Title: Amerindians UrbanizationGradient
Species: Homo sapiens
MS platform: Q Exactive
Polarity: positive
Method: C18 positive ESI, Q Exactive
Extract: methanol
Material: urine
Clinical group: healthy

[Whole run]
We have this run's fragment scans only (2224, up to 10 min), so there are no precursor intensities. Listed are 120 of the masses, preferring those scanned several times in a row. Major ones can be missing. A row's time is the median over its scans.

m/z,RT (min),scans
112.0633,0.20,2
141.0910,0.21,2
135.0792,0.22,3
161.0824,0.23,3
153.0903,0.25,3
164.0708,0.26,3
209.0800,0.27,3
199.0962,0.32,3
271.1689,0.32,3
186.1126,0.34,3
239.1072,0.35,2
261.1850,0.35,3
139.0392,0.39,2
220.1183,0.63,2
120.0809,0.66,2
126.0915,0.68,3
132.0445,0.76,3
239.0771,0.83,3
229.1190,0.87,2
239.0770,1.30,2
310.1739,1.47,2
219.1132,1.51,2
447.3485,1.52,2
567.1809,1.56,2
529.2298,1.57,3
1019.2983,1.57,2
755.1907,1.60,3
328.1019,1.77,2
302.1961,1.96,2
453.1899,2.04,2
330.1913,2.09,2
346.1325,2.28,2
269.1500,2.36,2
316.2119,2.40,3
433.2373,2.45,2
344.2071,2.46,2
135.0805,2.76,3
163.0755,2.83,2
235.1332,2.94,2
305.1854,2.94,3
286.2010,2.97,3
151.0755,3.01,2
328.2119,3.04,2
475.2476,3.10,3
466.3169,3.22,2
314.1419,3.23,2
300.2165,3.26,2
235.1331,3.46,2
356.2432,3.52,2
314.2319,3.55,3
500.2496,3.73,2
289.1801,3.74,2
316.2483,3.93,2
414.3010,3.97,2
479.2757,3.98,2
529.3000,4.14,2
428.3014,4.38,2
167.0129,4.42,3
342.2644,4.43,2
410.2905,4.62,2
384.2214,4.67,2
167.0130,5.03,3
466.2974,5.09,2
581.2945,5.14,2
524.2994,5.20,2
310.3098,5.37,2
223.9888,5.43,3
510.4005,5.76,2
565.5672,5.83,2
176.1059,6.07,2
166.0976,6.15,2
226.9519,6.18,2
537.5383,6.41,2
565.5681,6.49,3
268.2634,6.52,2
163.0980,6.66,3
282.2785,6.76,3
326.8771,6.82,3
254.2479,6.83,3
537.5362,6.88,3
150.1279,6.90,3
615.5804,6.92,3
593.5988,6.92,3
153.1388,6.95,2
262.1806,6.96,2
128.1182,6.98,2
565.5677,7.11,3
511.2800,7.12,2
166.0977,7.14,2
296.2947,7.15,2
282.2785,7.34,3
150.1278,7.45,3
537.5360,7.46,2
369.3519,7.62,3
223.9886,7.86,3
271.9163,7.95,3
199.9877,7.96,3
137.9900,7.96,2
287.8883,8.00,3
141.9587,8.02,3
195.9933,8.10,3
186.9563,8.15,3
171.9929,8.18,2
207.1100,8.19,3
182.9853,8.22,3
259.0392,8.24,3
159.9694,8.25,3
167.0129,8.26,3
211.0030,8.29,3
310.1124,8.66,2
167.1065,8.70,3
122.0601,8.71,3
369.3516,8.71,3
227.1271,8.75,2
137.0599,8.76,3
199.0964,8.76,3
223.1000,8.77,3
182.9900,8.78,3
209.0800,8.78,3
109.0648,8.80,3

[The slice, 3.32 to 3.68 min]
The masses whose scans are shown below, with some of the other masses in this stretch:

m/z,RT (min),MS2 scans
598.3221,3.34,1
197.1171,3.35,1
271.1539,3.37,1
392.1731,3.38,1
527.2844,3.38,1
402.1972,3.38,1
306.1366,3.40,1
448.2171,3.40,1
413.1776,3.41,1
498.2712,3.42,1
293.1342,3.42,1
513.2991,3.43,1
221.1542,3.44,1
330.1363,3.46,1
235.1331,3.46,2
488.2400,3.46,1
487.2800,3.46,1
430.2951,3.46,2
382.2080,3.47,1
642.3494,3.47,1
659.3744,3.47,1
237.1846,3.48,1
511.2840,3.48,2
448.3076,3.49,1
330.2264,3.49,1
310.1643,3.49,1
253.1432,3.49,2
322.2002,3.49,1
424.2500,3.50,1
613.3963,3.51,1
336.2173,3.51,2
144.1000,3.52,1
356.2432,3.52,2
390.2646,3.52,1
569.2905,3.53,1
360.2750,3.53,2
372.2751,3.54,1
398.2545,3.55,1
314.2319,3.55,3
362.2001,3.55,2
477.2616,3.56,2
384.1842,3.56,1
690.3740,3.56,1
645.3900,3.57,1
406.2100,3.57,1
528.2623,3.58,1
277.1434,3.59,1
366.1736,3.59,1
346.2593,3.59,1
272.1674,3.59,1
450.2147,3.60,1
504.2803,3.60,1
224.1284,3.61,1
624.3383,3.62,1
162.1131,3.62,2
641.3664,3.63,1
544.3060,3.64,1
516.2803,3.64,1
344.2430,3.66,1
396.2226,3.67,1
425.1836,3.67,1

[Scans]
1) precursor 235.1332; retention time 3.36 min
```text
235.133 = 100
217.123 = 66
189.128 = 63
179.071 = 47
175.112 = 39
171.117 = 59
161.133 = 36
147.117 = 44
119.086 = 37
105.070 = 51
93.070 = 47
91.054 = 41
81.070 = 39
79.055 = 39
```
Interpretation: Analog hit: 12,15-dihydroxy-7-methyl-8-oxabicyclo[11.3.0]hexadeca-2,10-dien-9-one | CC1CCCC=CC2CC(O)CC2C(O)C=CC(=O)O1 | [M+H-H2O]+ | delta -28.0313 | -C2H4. (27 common, 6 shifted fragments) Ion formula C14H19O3+. The formula is firmer than the structure.
Assigned peaks: 79.055 = C6H7+; 81.070 = C6H9+; 91.054 = C7H7+; 93.070 = C7H9+; 105.070 = C8H9+; 119.086 = C9H11+; 147.117 = C11H15+; 171.117 = C13H15+; 189.128 = C13H17O+; 217.123 = C14H17O2+; 235.133 = C14H19O3+ (precursor)

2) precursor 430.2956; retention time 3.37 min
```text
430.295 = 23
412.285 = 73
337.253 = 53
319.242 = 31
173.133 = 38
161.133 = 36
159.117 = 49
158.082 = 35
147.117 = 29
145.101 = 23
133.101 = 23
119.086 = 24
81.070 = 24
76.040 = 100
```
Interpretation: Composition C26H40NO4+; not identified further.
Assigned peaks: 76.040 = C2H6NO2+; 81.070 = C6H9+; 119.086 = C9H11+; 133.101 = C10H13+; 145.101 = C11H13+; 147.117 = C11H15+; 158.082 = C7H12NO3+; 159.117 = C12H15+; 161.133 = C12H17+; 173.133 = C13H17+; 319.242 = C24H31+; 337.253 = C24H33O+; 412.285 = C26H38NO3+; 430.295 = C26H40NO4+ (precursor)

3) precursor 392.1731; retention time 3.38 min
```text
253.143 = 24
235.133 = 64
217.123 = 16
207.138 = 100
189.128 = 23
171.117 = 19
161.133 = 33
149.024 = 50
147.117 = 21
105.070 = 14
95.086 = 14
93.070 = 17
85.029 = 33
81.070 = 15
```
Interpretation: Candidate ion formulas, none certain: C17H30NO7S+ 0.69. If C17H30NO7S+: peaks explained: 253.143 C14H21O4+, 235.133 C14H19O3+, 217.123 C14H17O2+, 207.138 C13H19O2+, 189.128 C13H17O+, 171.117 C13H15+, 161.133 C12H17+, 149.024 C8H5O3+, 147.117 C11H15+, 105.070 C8H9+, 95.086 C7H11+, 93.070 C7H9+, 85.029 C4H5O2+, 81.070 C6H9+.

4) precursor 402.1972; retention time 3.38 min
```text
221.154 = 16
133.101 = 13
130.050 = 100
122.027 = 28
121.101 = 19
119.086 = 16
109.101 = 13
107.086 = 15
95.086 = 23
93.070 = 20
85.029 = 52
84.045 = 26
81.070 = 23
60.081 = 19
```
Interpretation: By mass alone: 133.101 C10H13+, 130.050 C5H8NO3+, 121.101 C9H13+, 119.086 C9H11+, 109.101 C8H13+, 107.086 C8H11+, 95.086 C7H11+, 93.070 C7H9+, 85.029 C4H5O2+, 84.045 C4H6NO+, 81.070 C6H9+, 60.081 C3H10N+.

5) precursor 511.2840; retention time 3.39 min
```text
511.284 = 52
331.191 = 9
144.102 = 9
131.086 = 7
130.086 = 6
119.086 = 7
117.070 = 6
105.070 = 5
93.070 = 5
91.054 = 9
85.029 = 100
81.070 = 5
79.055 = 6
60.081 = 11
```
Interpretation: By mass alone: 144.102 C7H14NO2+, 131.086 C10H11+, 130.086 C6H12NO2+, 119.086 C9H11+, 117.070 C9H9+, 105.070 C8H9+, 93.070 C7H9+, 91.054 C7H7+, 85.029 C4H5O2+, 81.070 C6H9+, 79.055 C6H7+, 60.081 C3H10N+. Candidate ion formulas, none certain: C26H43N2O6S+ 0.46.

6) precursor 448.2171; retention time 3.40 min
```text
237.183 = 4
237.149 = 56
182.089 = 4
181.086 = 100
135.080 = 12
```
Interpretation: Ion formula probably C20H34NO10+.
Assigned peaks: 135.080 = C9H11O+; 181.086 = C10H13O3+; 237.149 = C14H21O3+

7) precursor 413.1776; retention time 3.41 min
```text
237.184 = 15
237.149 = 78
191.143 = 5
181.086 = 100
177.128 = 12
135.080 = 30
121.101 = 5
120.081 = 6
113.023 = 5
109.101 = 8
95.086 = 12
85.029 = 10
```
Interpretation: Ion formula probably C18H30NaO9+. Another ion of the same compound would help confirm this.
Assigned peaks: 85.029 = C4H5O2+; 95.086 = C7H11+; 109.101 = C8H13+; 113.023 = C5H5O3+; 121.101 = C9H13+; 135.080 = C9H11O+; 177.128 = C12H17O+; 181.086 = C10H13O3+; 191.143 = C13H19O+; 237.149 = C14H21O3+

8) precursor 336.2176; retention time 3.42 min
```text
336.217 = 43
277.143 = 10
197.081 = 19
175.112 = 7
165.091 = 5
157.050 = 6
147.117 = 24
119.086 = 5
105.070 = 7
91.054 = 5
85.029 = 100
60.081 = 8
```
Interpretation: Composition C19H30NO4+; not identified further. Likely class: Fatty Acyls. A better scan would help confirm this.
Assigned peaks: 60.081 = C3H10N+; 85.029 = C4H5O2+; 91.054 = C7H7+; 105.070 = C8H9+; 119.086 = C9H11+; 147.117 = C11H15+; 157.050 = C7H9O4+; 165.091 = C10H13O2+; 175.112 = C12H15O+; 197.081 = C10H13O4+; 277.143 = C16H21O4+; 336.217 = C19H30NO4+ (precursor)

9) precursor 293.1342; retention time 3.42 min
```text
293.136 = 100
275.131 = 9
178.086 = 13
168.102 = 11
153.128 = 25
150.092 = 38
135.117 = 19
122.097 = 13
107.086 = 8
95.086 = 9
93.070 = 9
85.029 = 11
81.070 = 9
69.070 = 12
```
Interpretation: Candidate ion formulas, none certain: C11H21N2O7+ 0.68. Top candidate: [M+H]+ of C11H20N2O7. If C11H21N2O7+: fragment formulas: 178.086 C10H12NO2+, 168.102 C9H14NO2+, 153.128 C10H17O+, 150.092 C9H12NO+, 135.117 C10H15+, 122.097 C8H12N+, 107.086 C8H11+, 95.086 C7H11+, 93.070 C7H9+, 85.029 C4H5O2+, 81.070 C6H9+, 69.070 C5H9+.

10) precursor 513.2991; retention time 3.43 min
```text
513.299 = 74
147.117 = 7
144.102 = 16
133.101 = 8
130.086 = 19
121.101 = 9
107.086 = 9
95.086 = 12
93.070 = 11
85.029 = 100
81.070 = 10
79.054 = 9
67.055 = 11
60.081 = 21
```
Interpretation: By mass alone: 147.117 C11H15+, 144.102 C7H14NO2+, 133.101 C10H13+, 130.086 C6H12NO2+, 121.101 C9H13+, 107.086 C8H11+, 95.086 C7H11+, 93.070 C7H9+, 85.029 C4H5O2+, 81.070 C6H9+, 79.054 C6H7+, 67.055 C5H7+, 60.081 C3H10N+. Candidate ion formulas, none certain: C26H45N2O6S+ 0.49.

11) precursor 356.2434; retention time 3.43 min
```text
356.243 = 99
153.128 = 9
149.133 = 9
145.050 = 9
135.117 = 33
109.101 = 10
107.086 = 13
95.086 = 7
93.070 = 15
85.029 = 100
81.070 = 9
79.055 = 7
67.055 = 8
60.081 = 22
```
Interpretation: acylcarnitine; CAR 12:2;O; C19H33NO5; [M+H]+.
Assigned peaks: 60.081 = C3H10N+; 67.055 = C5H7+; 79.055 = C6H7+; 81.070 = C6H9+; 85.029 = C4H5O2+; 93.070 = C7H9+; 95.086 = C7H11+; 107.086 = C8H11+; 109.101 = C8H13+; 135.117 = C10H15+; 145.050 = C6H9O4+; 149.133 = C11H17+; 153.128 = C10H17O+; 356.243 = C19H34NO5+ (precursor)

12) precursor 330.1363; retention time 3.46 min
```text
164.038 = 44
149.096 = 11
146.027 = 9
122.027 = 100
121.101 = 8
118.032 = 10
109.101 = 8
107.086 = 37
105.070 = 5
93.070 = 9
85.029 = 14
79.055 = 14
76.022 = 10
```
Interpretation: C15H24NO5S+; most likely C15H23NO5S as [M+H]+. No structure assigned.
Assigned peaks: 76.022 = C2H6NS+; 79.055 = C6H7+; 85.029 = C4H5O2+; 93.070 = C7H9+; 105.070 = C8H9+; 107.086 = C8H11+; 109.101 = C8H13+; 118.032 = C4H8NOS+; 121.101 = C9H13+; 122.027 = C3H8NO2S+; 146.027 = C5H8NO2S+; 149.096 = C10H13O+; 164.038 = C5H10NO3S+

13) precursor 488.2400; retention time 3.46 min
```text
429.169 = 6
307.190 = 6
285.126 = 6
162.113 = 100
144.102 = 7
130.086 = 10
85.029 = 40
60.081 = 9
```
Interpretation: Candidate ion formulas, none certain: C23H39NO8P+ 0.55. Top candidate: [M+H]+ of C23H38NO8P. If C23H39NO8P+: assigned product ions: 429.169 C20H30O8P+, 307.190 C18H27O4+, 285.126 C14H22O4P+, 162.113 C7H16NO3+, 144.102 C7H14NO2+, 130.086 C6H12NO2+, 85.029 C4H5O2+, 60.081 C3H10N+.

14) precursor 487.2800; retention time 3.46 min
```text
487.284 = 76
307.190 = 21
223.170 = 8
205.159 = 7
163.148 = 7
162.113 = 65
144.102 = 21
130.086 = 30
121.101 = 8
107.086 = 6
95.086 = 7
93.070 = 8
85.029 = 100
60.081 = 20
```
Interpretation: Candidate ion formulas, none certain: C27H39N2O6+ 0.51. If C27H39N2O6+: peaks explained: 307.190 C18H27O4+, 223.170 C14H23O2+, 205.159 C14H21O+, 163.148 C12H19+, 162.113 C7H16NO3+, 144.102 C7H14NO2+, 130.086 C6H12NO2+, 121.101 C9H13+, 107.086 C8H11+, 95.086 C7H11+, 93.070 C7H9+, 85.029 C4H5O2+, 60.081 C3H10N+.

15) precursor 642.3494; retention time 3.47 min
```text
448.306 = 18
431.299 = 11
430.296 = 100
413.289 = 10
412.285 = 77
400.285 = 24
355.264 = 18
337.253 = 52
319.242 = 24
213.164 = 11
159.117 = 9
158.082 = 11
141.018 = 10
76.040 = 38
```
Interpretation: [M+H]+ of C32H51NO12; a weak lead is CC(CCC(=O)NCC(=O)O)C1CCC2C3C(O)CC4CC(OC5OC(C(=O)O)C(O)C(O)C5O)CCC4(C)C3CC(O)C12C or something close to it. Likely class: Steroids and steroid derivatives.
Chance of each structure for C32H51NO12 [M+H]+: CC(CCC(=O)NCC(=O)O)C1CCC2C3C(O)CC4CC(OC5OC(C(=O)O)C(O)C(O)C5O)CCC4(C)C3CC(O)C12C, p=9%; CC(CCC(=O)NCC(=O)O)C1CCC2C3CCC4CC(OC5OC(C(=O)O)C(O)C(O)C5O)CC(O)C4(C)C3CC(O)C12C, p=4%; CC(CCC(=O)NCC(=O)O)C1CCC2C3C(O)CC4CC(O)CCC4(C)C3CC(OC3OC(C(=O)O)C(O)C(O)C3O)C12C (in silico), p=3%; other, p=84%
Assigned peaks: 76.040 = C2H6NO2+; 141.018 = C6H5O4+; 158.082 = C7H12NO3+; 159.117 = C12H15+; 213.164 = C16H21+; 319.242 = C24H31+; 337.253 = C24H33O+; 355.264 = C24H35O2+; 400.285 = C25H38NO3+; 412.285 = C26H38NO3+; 430.296 = C26H40NO4+; 448.306 = C26H42NO5+

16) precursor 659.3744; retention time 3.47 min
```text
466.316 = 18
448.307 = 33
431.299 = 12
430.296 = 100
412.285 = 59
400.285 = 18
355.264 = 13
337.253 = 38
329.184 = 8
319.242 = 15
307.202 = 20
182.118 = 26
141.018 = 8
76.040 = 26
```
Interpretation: Elutes with scan 15, and together they fit one molecule, C32H51NO12, as [M+H]+ there and [M+NH4]+ here. That would make the ion C32H55N2O12+.
Chance of each structure for C32H51NO12 [M+NH4]+: CC(CCC(=O)NCC(=O)O)C1CCC2C3CCC4CC(OC5OC(C(=O)O)C(O)C(O)C5O)CC(O)C4(C)C3CC(O)C12C, p=5%; CC(CCC(=O)NCC(=O)O)C1CCC2C3C(O)CC4CC(OC5OC(C(=O)O)C(O)C(O)C5O)CCC4(C)C3CC(O)C12C, p=4%; CC(CCC(=O)NCC(=O)O)C1CCC2C3C(OC4OC(C(=O)O)C(O)C(O)C4O)C(O)C4CC(O)CCC4(C)C3CCC12C (in silico), p=3%; other, p=88%
Assigned peaks: 76.040 = C2H6NO2+; 141.018 = C6H5O4+; 182.118 = C10H16NO2+; 307.202 = C17H27N2O3+; 319.242 = C24H31+; 337.253 = C24H33O+; 355.264 = C24H35O2+; 400.285 = C25H38NO3+; 430.296 = C26H40NO4+; 448.307 = C26H42NO5+; 466.316 = C26H44NO6+

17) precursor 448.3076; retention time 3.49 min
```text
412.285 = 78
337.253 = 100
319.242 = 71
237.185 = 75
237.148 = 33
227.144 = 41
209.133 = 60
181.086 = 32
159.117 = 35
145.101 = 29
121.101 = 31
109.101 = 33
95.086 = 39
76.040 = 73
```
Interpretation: Ion formula probably C26H42NO5+. Likely class: Steroids and steroid derivatives. A better scan would help confirm this.
Assigned peaks: 76.040 = C2H6NO2+; 95.086 = C7H11+; 109.101 = C8H13+; 121.101 = C9H13+; 145.101 = C11H13+; 159.117 = C12H15+; 181.086 = C10H13O3+; 209.133 = C16H17+; 227.144 = C16H19O+; 237.148 = C14H21O3+; 237.185 = C15H25O2+; 319.242 = C24H31+; 337.253 = C24H33O+; 412.285 = C26H38NO3+

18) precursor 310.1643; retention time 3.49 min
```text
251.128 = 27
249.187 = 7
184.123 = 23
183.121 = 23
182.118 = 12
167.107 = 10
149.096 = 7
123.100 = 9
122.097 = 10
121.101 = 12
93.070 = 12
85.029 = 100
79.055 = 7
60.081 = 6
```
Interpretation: Ion formula probably C16H24NO5+. This spectrum alone may not be enough to confirm it.
Assigned peaks: 60.081 = C3H10N+; 79.055 = C6H7+; 85.029 = C4H5O2+; 93.070 = C7H9+; 121.101 = C9H13+; 122.097 = C8H12N+; 149.096 = C10H13O+; 167.107 = C10H15O2+; 182.118 = C10H16NO2+; 251.128 = C14H19O4+

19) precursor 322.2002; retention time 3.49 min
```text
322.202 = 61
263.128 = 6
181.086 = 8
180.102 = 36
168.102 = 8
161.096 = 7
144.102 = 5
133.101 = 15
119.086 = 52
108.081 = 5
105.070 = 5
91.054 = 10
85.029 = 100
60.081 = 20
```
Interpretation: C18H28NO4+; most likely C18H27NO4 as [M+H]+. No structure assigned.
Assigned peaks: 60.081 = C3H10N+; 85.029 = C4H5O2+; 91.054 = C7H7+; 105.070 = C8H9+; 108.081 = C7H10N+; 119.086 = C9H11+; 133.101 = C10H13+; 144.102 = C7H14NO2+; 161.096 = C11H13O+; 168.102 = C9H14NO2+; 180.102 = C10H14NO2+; 181.086 = C10H13O3+; 263.128 = C15H19O4+; 322.202 = C18H28NO4+ (precursor)

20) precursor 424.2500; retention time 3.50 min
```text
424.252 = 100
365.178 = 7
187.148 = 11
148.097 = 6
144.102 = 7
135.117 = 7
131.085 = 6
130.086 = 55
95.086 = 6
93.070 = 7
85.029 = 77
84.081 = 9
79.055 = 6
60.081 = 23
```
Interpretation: By mass alone: 148.097 C6H14NO3+, 144.102 C7H14NO2+, 135.117 C10H15+, 131.085 C10H11+, 130.086 C6H12NO2+, 95.086 C7H11+, 93.070 C7H9+, 85.029 C4H5O2+, 84.081 C5H10N+, 79.055 C6H7+, 60.081 C3H10N+. Candidate ion formulas, none certain: C23H38NO4S+ 0.33; C26H34NO4+ 0.11.

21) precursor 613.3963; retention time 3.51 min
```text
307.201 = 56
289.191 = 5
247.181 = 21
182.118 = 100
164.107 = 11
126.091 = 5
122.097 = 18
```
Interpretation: The ion at 307.201 would be the monomer if this is a proton-bound dimer. By mass alone: 164.107 C10H14NO+, 122.097 C8H12N+. Candidate ion formulas, none certain: C34H53N4O6+ 0.10.

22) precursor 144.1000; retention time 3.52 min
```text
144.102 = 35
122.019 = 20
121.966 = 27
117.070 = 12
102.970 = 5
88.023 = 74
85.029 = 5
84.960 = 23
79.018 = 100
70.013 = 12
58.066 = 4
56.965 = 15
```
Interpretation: Unknown.

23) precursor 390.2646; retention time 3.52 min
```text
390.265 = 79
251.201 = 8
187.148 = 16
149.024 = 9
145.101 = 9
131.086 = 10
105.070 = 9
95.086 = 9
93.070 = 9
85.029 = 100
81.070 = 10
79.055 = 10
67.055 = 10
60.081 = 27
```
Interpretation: Tentatively the lipid CAR 16:5 (C23H35NO4, [M+H]+).
Assigned peaks: 60.081 = C3H10N+; 67.055 = C5H7+; 79.055 = C6H7+; 81.070 = C6H9+; 85.029 = C4H5O2+; 93.070 = C7H9+; 95.086 = C7H11+; 105.070 = C8H9+; 131.086 = C10H11+; 145.101 = C11H13+; 149.024 = C8H5O3+; 187.148 = C14H19+; 251.201 = C16H27O2+; 390.265 = C23H36NO4+ (precursor)

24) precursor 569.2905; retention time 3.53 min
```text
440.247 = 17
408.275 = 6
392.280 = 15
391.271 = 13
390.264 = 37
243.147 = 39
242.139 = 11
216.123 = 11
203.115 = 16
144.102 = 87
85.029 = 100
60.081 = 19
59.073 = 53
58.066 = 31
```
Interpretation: Ion formula probably C28H45N2O8S+. Another ion of the same compound would help confirm this.
Assigned peaks: 58.066 = C3H8N+; 60.081 = C3H10N+; 85.029 = C4H5O2+; 144.102 = C7H14NO2+; 216.123 = C10H18NO4+; 242.139 = C12H20NO4+; 390.264 = C23H36NO4+; 391.271 = C20H39O7+; 392.280 = C23H38NO4+; 408.275 = C23H38NO5+; 440.247 = C23H38NO5S+

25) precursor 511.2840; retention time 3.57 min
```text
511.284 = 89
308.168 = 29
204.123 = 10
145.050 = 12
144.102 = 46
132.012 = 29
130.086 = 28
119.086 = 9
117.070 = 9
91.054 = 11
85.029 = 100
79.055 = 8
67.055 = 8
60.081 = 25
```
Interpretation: Candidate ion formulas, none certain: C26H43N2O6S+ 0.67. If C26H43N2O6S+: assigned product ions: 308.168 C17H26NO2S+, 204.123 C9H18NO4+, 145.050 C6H9O4+, 144.102 C7H14NO2+, 132.012 C4H6NO2S+, 130.086 C6H12NO2+, 119.086 C9H11+, 117.070 C9H9+, 91.054 C7H7+, 85.029 C4H5O2+, 79.055 C6H7+, 67.055 C5H7+, 60.081 C3H10N+.

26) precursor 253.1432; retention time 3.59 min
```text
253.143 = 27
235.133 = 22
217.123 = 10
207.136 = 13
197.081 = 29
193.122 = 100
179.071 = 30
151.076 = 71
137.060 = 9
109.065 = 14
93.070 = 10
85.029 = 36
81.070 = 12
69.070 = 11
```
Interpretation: C14H21O4+; most likely C14H20O4 as [M+H]+. No structure assigned.
Assigned peaks: 69.070 = C5H9+; 81.070 = C6H9+; 85.029 = C4H5O2+; 93.070 = C7H9+; 109.065 = C7H9O+; 137.060 = C8H9O2+; 151.076 = C9H11O2+; 179.071 = C10H11O3+; 193.122 = C12H17O2+; 197.081 = C10H13O4+; 217.123 = C14H17O2+; 235.133 = C14H19O3+; 253.143 = C14H21O4+ (precursor)

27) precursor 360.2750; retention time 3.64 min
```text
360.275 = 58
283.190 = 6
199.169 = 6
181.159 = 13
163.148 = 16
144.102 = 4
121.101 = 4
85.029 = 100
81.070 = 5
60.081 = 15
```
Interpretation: [M+H]+ of CAR 12:0;O, C19H37NO5 (rule-based lipid annotation). Only the carbons, unsaturation and extra oxygens of the chain are known.
Assigned peaks: 60.081 = C3H10N+; 81.070 = C6H9+; 85.029 = C4H5O2+; 121.101 = C9H13+; 144.102 = C7H14NO2+; 163.148 = C12H19+; 181.159 = C12H21O+; 199.169 = C12H23O2+; 283.190 = C16H27O4+; 360.275 = C19H38NO5+ (precursor)

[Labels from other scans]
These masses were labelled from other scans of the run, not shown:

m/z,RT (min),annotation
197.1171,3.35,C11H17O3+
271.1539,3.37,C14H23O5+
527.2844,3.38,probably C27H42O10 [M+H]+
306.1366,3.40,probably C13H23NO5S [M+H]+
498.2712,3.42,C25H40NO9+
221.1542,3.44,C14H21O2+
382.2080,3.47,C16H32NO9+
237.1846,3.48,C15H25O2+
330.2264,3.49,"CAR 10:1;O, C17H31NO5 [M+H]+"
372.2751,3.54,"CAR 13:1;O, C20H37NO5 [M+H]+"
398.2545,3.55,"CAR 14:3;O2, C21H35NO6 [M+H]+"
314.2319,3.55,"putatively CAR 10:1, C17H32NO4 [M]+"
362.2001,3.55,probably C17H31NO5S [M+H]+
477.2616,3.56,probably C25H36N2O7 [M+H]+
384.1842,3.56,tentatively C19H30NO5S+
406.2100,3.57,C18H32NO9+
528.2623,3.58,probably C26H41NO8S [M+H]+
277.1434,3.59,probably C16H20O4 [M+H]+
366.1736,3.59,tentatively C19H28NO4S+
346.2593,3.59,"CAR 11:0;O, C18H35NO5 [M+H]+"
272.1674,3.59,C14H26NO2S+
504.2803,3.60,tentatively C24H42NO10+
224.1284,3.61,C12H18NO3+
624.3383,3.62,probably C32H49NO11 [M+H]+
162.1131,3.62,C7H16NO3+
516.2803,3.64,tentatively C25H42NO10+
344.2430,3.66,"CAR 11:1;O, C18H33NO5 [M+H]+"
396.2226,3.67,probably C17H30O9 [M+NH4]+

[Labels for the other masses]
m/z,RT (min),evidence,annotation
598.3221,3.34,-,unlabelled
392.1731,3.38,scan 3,unlabelled
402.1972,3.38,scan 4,unlabelled
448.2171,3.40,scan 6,tentatively C20H34NO10+
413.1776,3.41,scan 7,tentatively C18H30NaO9+
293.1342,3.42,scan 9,unlabelled
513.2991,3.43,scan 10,unlabelled
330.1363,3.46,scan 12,probably C15H23NO5S [M+H]+
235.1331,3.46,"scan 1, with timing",probably [M+H-H2O]+ of the molecule that gives 253.1432 (C14H20O4)
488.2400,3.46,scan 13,unlabelled
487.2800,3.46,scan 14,unlabelled
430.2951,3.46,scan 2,C26H40NO4+
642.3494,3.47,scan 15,"tentatively CC(CCC(=O)NCC(=O)O)C1CCC2C3C(O)CC4CC(OC5OC(C(=O)O)C(O)C(O)C5O)CCC4(C)C3CC(O)C12C or an isomer, C32H51NO12 [M+H]+"
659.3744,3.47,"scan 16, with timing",probably [M+NH4]+ of the molecule that gives 642.3494 (C32H51NO12)
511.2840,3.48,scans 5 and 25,unlabelled
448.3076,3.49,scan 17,tentatively C26H42NO5+
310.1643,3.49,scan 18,tentatively C16H24NO5+
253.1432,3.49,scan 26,probably C14H20O4 [M+H]+
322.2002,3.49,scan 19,probably C18H27NO4 [M+H]+
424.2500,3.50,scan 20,unlabelled
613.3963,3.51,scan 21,unlabelled
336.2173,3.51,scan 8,probably C19H30NO4+
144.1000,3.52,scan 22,unlabelled
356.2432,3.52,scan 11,"CAR 12:2;O, C19H33NO5 [M+H]+"
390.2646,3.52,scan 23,"tentatively CAR 16:5, C23H35NO4 [M+H]+"
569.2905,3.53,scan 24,tentatively C28H45N2O8S+
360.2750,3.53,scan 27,"CAR 12:0;O, C19H37NO5 [M+H]+"
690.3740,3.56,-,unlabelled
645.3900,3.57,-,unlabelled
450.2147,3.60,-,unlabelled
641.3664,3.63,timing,probably [M+NH4]+ of the molecule that gives 624.3383 (C32H49NO11)
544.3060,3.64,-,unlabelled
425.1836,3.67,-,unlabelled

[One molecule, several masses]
- At 3.47 min, 2 masses probably come from one molecule, tentatively CC(CCC(=O)NCC(=O)O)C1CCC2C3C(O)CC4CC(OC5OC(C(=O)O)C(O)C(O)C5O)CCC4(C)C3CC(O)C12C or an isomer (C32H51NO12): 642.3494 [M+H]+ and 659.3744 [M+NH4]+.
- At 3.49 min, 2 masses probably come from one molecule, C14H20O4: 253.1432 [M+H]+ and 235.1331 [M+H-H2O]+.
- At 3.62 min, 2 masses probably come from one molecule, C32H49NO11: 624.3383 [M+H]+ and 641.3664 [M+NH4]+.